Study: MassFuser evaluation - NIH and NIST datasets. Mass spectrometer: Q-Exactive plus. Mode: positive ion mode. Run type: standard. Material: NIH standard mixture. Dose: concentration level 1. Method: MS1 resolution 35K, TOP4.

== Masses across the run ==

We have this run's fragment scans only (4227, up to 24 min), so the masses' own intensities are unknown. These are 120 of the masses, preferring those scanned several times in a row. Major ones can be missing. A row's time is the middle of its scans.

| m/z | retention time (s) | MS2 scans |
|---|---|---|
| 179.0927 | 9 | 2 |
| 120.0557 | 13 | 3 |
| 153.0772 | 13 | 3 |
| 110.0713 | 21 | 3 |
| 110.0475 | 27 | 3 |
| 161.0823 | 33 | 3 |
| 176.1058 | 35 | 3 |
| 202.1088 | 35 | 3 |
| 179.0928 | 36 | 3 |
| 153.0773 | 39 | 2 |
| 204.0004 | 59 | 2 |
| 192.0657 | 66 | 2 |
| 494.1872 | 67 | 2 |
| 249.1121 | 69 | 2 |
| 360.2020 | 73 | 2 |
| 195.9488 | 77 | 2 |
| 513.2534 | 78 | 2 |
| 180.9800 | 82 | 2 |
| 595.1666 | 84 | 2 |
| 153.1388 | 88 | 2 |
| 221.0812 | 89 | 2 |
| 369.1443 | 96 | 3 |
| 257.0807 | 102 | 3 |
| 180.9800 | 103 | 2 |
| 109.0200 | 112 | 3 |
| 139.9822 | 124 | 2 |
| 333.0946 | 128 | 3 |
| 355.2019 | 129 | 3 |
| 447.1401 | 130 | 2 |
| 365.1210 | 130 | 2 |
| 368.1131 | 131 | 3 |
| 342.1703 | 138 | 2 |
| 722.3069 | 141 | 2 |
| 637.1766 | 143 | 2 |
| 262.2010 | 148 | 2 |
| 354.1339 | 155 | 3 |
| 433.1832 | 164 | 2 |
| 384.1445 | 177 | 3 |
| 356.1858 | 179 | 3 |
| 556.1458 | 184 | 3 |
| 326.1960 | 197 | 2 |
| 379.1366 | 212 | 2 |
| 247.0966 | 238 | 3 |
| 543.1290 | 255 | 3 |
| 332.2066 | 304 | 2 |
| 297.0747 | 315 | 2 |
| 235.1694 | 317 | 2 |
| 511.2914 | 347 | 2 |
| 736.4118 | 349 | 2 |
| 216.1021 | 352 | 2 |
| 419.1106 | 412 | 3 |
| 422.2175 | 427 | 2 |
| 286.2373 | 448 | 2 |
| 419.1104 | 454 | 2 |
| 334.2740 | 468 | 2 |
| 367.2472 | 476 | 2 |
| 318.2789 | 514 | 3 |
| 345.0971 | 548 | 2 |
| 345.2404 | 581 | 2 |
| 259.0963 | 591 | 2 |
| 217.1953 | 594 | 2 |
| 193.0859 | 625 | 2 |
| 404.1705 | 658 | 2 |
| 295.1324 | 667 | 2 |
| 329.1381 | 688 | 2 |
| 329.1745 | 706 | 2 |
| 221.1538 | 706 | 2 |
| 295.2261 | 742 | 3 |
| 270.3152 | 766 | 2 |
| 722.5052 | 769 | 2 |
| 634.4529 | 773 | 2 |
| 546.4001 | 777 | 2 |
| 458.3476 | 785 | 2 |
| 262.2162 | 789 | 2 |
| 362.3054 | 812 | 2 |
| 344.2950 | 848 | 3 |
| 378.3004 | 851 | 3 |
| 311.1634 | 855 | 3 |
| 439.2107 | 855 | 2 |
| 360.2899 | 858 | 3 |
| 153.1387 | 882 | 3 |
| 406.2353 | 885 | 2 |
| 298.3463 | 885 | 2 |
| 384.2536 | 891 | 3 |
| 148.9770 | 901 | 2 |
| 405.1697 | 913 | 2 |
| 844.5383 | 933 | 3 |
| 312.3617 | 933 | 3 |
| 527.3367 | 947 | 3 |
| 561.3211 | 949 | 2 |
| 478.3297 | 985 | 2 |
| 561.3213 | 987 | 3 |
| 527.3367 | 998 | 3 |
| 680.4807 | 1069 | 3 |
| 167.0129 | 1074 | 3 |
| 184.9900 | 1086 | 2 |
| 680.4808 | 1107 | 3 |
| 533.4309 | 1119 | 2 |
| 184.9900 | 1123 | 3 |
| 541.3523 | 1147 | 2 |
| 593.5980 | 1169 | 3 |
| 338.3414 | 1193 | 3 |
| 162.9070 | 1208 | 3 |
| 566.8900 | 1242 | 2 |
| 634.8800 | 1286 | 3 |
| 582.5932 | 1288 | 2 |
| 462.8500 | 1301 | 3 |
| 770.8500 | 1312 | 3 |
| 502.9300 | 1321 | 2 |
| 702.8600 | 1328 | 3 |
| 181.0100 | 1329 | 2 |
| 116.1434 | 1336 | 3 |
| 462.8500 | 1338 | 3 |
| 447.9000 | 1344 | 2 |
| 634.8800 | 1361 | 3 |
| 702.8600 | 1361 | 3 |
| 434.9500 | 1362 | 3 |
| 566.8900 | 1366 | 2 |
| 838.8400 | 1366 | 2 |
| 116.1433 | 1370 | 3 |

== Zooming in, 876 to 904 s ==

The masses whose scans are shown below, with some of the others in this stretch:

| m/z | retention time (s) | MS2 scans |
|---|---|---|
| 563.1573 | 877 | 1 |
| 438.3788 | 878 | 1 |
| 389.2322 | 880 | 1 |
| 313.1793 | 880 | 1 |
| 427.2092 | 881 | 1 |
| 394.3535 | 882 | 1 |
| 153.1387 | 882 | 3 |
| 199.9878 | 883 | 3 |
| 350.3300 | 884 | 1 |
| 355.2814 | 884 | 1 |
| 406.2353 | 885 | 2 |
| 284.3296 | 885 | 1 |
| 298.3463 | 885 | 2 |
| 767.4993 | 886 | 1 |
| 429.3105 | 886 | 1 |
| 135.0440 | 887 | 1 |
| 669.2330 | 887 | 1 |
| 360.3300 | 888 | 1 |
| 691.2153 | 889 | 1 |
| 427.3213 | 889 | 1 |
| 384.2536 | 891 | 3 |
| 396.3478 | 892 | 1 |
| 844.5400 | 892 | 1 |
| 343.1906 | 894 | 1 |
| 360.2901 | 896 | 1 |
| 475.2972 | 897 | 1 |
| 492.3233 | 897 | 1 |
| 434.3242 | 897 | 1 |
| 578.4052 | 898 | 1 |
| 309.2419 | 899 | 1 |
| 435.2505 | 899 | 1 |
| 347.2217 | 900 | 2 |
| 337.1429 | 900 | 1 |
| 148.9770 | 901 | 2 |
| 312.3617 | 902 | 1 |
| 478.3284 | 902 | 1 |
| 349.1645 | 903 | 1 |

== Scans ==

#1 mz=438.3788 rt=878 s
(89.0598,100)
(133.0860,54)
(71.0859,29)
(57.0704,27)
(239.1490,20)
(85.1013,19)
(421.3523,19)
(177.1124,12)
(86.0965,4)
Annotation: C23H52NO6+; most likely C23H48O6 as [M+NH4]+. No structure assigned. Confidence 0.98.
Fragment ions:
57.0704 C4H9+
71.0859 C5H11+
85.1013 C6H13+
239.1490 C10H23O6+
421.3523 C23H49O6+ (loss of NH3)

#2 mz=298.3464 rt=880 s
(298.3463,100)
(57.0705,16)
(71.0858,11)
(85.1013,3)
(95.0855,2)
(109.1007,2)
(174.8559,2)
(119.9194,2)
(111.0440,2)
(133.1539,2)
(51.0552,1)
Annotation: The ion is C20H44N+. Confidence 1.00.
Fragment ions:
57.0705 C4H9+
71.0858 C5H11+
85.1013 C6H13+
298.3463 C20H44N+ precursor

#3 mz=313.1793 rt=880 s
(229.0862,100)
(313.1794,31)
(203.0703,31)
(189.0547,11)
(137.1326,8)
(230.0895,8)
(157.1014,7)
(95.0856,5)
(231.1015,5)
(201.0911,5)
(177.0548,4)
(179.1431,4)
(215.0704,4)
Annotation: C20H25O3+; most likely C20H24O3 as [M+H]+. No structure assigned. Confidence 0.96.
Chance of each structure for C20H24O3 [M+H]+:
CC(C)=CCCC1(C)c2c(c3c(C)cccc3oc2=O)OC1C: 27%
C=CC1(C)CC(CC(C)C)Oc2c1c(=O)oc1cccc(C)c21 (in silico): 3%
something else: 70%
Fragment ions:
95.0856 C7H11+
137.1326 C10H17+
157.1014 C12H13+
177.0548 C10H9O3+
179.1431 C12H19O+
189.0547 C11H9O3+
201.0911 C13H13O2+
203.0703 C12H11O3+
215.0704 C13H11O3+ (loss of C7H14)
229.0862 C14H13O3+ (loss of C6H12)
231.1015 C14H15O3+ (loss of C6H10)
313.1794 C20H25O3+ precursor

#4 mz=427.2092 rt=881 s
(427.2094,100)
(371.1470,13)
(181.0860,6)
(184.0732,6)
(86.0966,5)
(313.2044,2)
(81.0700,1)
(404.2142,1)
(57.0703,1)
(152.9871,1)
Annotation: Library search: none. Formula: undetermined. Losses from the precursor: C4H8 to 371.1470. Small ions: 86.0966 C5H12N+, 81.0700 C6H9+, 57.0703 C4H9+.

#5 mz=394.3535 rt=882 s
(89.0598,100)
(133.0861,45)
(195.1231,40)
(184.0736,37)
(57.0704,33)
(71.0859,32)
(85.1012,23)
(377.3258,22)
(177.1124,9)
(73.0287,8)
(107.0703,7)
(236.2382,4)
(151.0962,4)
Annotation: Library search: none. Formula: undetermined. Small ions: 133.0861 C6H13O3+, 107.0703 C4H11O3+, 89.0598 C4H9O2+, 85.1012 C6H13+, 73.0287 C3H5O2+, 71.0859 C5H11+, 57.0704 C4H9+. Commonly read as 133.0861 (polyethylene glycol unit), 89.0598 (polyethylene glycol unit), though other structures fit.

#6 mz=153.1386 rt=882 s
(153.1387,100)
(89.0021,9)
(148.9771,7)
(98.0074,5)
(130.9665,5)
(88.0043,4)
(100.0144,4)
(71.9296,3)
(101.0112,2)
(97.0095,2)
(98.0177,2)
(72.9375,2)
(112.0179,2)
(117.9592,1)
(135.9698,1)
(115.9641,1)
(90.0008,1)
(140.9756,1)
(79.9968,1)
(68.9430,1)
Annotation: Tentative composition C9H17N2+. This ion alone may not settle the call.

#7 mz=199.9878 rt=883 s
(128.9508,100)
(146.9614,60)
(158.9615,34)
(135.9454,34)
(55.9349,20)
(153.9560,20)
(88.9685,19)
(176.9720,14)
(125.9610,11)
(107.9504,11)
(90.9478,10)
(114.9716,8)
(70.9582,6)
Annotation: Likely inorganic or metal-containing ion. Confidence 0.80.

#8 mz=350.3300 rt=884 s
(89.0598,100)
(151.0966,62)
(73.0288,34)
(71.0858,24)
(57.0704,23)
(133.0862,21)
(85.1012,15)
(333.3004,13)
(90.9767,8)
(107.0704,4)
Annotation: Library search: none. Formula: undetermined. Small ions: 133.0862 C6H13O3+, 89.0598 C4H9O2+, 85.1012 C6H13+, 73.0288 C3H5O2+, 71.0858 C5H11+, 57.0704 C4H9+. Commonly read as 133.0862 (polyethylene glycol unit), 89.0598 (polyethylene glycol unit), though other structures fit.

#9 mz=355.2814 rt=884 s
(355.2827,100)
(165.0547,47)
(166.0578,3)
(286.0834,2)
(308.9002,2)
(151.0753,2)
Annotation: The ion is C19H40NaO4+. This ion alone may not settle the call.

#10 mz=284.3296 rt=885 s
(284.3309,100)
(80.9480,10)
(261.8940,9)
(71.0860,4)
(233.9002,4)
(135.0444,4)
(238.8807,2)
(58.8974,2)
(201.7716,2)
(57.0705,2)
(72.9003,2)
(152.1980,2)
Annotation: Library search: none. Formula: undetermined. Small ions: 71.0860 C5H11+, 57.0705 C4H9+.

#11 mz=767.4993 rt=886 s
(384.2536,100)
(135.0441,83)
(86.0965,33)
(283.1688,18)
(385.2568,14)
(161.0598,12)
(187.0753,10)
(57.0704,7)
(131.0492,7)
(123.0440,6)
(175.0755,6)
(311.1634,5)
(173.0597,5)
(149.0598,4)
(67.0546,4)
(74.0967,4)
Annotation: The ion is C48H67N2O6+. Confidence 0.99.
Fragment ions:
57.0704 C4H9+
67.0546 C5H7+
74.0967 C4H12N+
86.0965 C5H12N+
123.0440 C7H7O2+
131.0492 C9H7O+
135.0441 C8H7O2+
149.0598 C9H9O2+
161.0598 C10H9O2+
173.0597 C11H9O2+
175.0755 C11H11O2+
187.0753 C12H11O2+
283.1688 C19H23O2+
311.1634 C20H23O3+
384.2536 C24H34NO3+

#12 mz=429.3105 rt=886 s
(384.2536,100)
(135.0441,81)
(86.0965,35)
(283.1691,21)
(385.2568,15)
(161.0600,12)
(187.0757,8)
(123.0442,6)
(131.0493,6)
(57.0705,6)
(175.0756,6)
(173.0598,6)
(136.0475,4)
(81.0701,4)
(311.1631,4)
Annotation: Tentative composition C26H41N2O3+. Confidence 0.54.
Fragment ions:
57.0705 C4H9+
81.0701 C6H9+
86.0965 C5H12N+
123.0442 C7H7O2+
131.0493 C9H7O+
135.0441 C8H7O2+
161.0600 C10H9O2+
173.0598 C11H9O2+
175.0756 C11H11O2+
187.0757 C12H11O2+
283.1691 C19H23O2+
384.2536 C24H34NO3+ (loss of C2H7N)

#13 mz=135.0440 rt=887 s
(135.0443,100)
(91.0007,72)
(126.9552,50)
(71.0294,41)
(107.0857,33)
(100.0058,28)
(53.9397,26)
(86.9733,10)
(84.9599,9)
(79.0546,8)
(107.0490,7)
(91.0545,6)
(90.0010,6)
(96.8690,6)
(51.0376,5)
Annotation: Tentative composition C8H7O2+. May be an in-source fragment. Much of the strong signal is not assigned to this ion.

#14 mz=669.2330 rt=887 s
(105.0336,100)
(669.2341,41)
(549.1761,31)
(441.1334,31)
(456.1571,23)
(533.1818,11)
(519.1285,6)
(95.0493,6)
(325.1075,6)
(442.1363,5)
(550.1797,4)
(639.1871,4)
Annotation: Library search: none. Tentative formulas, best first: C38H37O11+ 0.74. If right, neutral C38H36O11, [M+H]+. Assuming C38H37O11+: assigned product ions: 639.1871 C36H31O11+, 549.1761 C30H29O10+, 533.1818 C30H29O9+, 519.1285 C28H23O10+, 441.1334 C27H21O6+, 325.1075 C19H17O5+, 105.0336 C7H5O+, 95.0493 C6H7O+.

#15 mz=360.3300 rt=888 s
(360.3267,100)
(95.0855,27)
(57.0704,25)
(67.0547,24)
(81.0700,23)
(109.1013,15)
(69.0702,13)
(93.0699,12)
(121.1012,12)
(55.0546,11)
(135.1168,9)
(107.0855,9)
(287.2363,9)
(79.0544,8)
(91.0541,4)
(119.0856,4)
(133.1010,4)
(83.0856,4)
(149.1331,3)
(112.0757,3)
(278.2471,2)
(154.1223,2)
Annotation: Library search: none. Formula: undetermined. Small ions: 149.1331 C11H17+, 135.1168 C10H15+, 133.1010 C10H13+, 121.1012 C9H13+, 119.0856 C9H11+, 112.0757 C6H10NO+, 109.1013 C8H13+, 107.0855 C8H11+, 95.0855 C7H11+, 93.0699 C7H9+, 91.0541 C7H7+, 83.0856 C6H11+, 81.0700 C6H9+, 79.0544 C6H7+, 69.0702 C5H9+, 67.0547 C5H7+, 57.0704 C4H9+, 55.0546 C4H7+. Commonly read as 91.0541 (benzyl or tropylium), though other structures fit.

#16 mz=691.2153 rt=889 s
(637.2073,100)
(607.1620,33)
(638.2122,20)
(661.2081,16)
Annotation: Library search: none. Tentative formulas, best first: C40H35O11+ 0.17.

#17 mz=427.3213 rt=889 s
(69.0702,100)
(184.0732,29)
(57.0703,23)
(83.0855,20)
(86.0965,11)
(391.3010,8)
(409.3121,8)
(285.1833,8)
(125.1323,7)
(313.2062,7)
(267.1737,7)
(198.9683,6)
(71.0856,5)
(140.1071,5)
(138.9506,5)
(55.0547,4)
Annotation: Precursor ion composition C28H43O3+; no structure assigned.
Fragment ions:
55.0547 C4H7+
57.0703 C4H9+
69.0702 C5H9+
71.0856 C5H11+
83.0855 C6H11+
125.1323 C9H17+
267.1737 C19H23O+
391.3010 C28H39O+ (loss of 2 H2O)
409.3121 C28H41O2+ (loss of H2O)

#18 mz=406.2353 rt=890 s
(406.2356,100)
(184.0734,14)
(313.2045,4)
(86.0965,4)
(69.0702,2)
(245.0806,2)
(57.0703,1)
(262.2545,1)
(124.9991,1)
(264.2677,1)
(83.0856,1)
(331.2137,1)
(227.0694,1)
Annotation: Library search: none. Formula: undetermined. Small ions: 86.0965 C5H12N+, 83.0856 C6H11+, 69.0702 C5H9+, 57.0703 C4H9+.

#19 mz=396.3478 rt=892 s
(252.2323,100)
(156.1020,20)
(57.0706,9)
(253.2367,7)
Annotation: The ion is C24H46NO3+. Confidence 0.94.
Fragment ions:
57.0706 C4H9+
156.1020 C8H14NO2+
252.2323 C16H30NO+

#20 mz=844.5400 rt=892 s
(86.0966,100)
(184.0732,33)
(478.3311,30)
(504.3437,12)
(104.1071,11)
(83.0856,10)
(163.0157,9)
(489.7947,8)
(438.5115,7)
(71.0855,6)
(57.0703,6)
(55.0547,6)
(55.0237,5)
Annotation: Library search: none. Formula: undetermined. Small ions: 104.1071 C5H14NO+, 86.0966 C5H12N+, 83.0856 C6H11+, 71.0855 C5H11+, 57.0703 C4H9+, 55.0547 C4H7+.

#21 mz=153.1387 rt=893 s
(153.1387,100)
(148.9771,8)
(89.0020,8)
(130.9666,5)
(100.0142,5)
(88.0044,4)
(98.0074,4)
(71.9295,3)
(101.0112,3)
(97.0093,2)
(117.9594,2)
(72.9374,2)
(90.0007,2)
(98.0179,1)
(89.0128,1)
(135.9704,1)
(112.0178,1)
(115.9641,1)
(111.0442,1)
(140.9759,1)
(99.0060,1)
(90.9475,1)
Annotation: Tentative composition C9H17N2+. This ion alone may not settle the call.

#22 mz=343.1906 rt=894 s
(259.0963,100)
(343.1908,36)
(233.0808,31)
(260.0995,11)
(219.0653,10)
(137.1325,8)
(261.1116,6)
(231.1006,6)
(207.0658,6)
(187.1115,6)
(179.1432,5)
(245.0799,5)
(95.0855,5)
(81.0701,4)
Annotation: C21H27O4+; most likely C21H26O4 as [M+H]+. No structure assigned. Confidence 0.96.
Chance of each structure for C21H26O4 [M+H]+:
COc1cc(C)c2c3c(c(=O)oc2c1)C(C)(CCC=C(C)C)C(C)O3 (in silico): 18%
C=CC(C)(CCC=C(C)C)c1c(OC)cc(OC)c2ccc(=O)oc12 (in silico): 3%
something else: 79%
Fragment ions:
81.0701 C6H9+
95.0855 C7H11+
137.1325 C10H17+
179.1432 C12H19O+
187.1115 C13H15O+
207.0658 C11H11O4+
219.0653 C12H11O4+
233.0808 C13H13O4+
259.0963 C15H15O4+ (loss of C6H12)
261.1116 C15H17O4+ (loss of C6H10)
343.1908 C21H27O4+ precursor

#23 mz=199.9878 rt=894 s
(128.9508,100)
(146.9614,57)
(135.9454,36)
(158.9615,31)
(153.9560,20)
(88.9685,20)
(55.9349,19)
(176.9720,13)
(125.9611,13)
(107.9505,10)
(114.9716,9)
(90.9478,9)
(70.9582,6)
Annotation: Likely inorganic or metal-containing ion. Confidence 0.80.

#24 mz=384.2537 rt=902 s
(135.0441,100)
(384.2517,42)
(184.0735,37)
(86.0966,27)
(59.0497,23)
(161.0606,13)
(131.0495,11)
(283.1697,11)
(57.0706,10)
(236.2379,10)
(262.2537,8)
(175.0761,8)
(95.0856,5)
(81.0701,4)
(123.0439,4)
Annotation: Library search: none. Formula: undetermined. Small ions: 86.0966 C5H12N+, 59.0497 C3H7O+, 57.0706 C4H9+.

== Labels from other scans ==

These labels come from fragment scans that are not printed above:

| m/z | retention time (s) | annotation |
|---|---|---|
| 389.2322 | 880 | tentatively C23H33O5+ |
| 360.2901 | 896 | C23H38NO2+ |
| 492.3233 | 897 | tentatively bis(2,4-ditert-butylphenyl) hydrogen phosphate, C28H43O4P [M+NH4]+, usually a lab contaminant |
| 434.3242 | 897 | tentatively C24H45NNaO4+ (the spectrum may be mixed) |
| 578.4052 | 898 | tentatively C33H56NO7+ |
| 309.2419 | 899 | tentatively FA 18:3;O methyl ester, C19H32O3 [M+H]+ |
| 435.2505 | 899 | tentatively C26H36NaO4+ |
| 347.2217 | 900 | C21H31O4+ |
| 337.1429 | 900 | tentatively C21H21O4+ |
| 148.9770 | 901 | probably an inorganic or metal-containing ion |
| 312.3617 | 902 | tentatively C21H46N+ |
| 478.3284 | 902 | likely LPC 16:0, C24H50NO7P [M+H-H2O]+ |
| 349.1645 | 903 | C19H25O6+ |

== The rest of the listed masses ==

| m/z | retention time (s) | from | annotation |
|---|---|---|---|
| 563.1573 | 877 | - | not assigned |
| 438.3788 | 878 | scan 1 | probably C23H48O6 [M+NH4]+, in a PEG-type series, so probably a contaminant |
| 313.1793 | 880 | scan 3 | probably C20H24O3 [M+H]+ |
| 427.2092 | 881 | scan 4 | not assigned |
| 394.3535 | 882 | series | probably an ethoxylated polymer, in a series with steps of C2H4O |
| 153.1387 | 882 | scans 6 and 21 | tentatively C9H17N2+ |
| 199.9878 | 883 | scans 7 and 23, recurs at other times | probably an inorganic or metal-containing ion (perhaps background, or a peak's tail) |
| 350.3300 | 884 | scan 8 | not assigned |
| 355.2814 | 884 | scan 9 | probably C19H40NaO4+ |
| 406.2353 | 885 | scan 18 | not assigned |
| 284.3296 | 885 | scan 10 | not assigned |
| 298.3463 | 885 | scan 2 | C20H44N+ |
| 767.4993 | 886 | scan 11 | C48H67N2O6+ |
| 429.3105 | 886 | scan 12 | tentatively C26H41N2O3+ |
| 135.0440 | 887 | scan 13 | tentatively C8H7O2+ (the spectrum may be mixed) |
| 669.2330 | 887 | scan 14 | not assigned |
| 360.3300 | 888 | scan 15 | not assigned |
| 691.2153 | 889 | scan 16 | not assigned |
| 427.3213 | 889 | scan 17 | C28H43O3+ |
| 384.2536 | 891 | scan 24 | not assigned |
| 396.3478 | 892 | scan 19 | C24H46NO3+ |
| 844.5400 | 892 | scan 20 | not assigned |
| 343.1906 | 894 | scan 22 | probably C21H26O4 [M+H]+ |
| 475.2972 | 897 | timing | probably [M+H]+ of the molecule that gives 492.3233 (C28H43O4P), usually a lab contaminant |

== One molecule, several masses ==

- At 897 s, 2 masses probably come from one molecule, tentatively bis(2,4-ditert-butylphenyl) hydrogen phosphate (C28H43O4P), usually a lab contaminant: 492.3233 [M+NH4]+ and 475.2972 [M+H]+.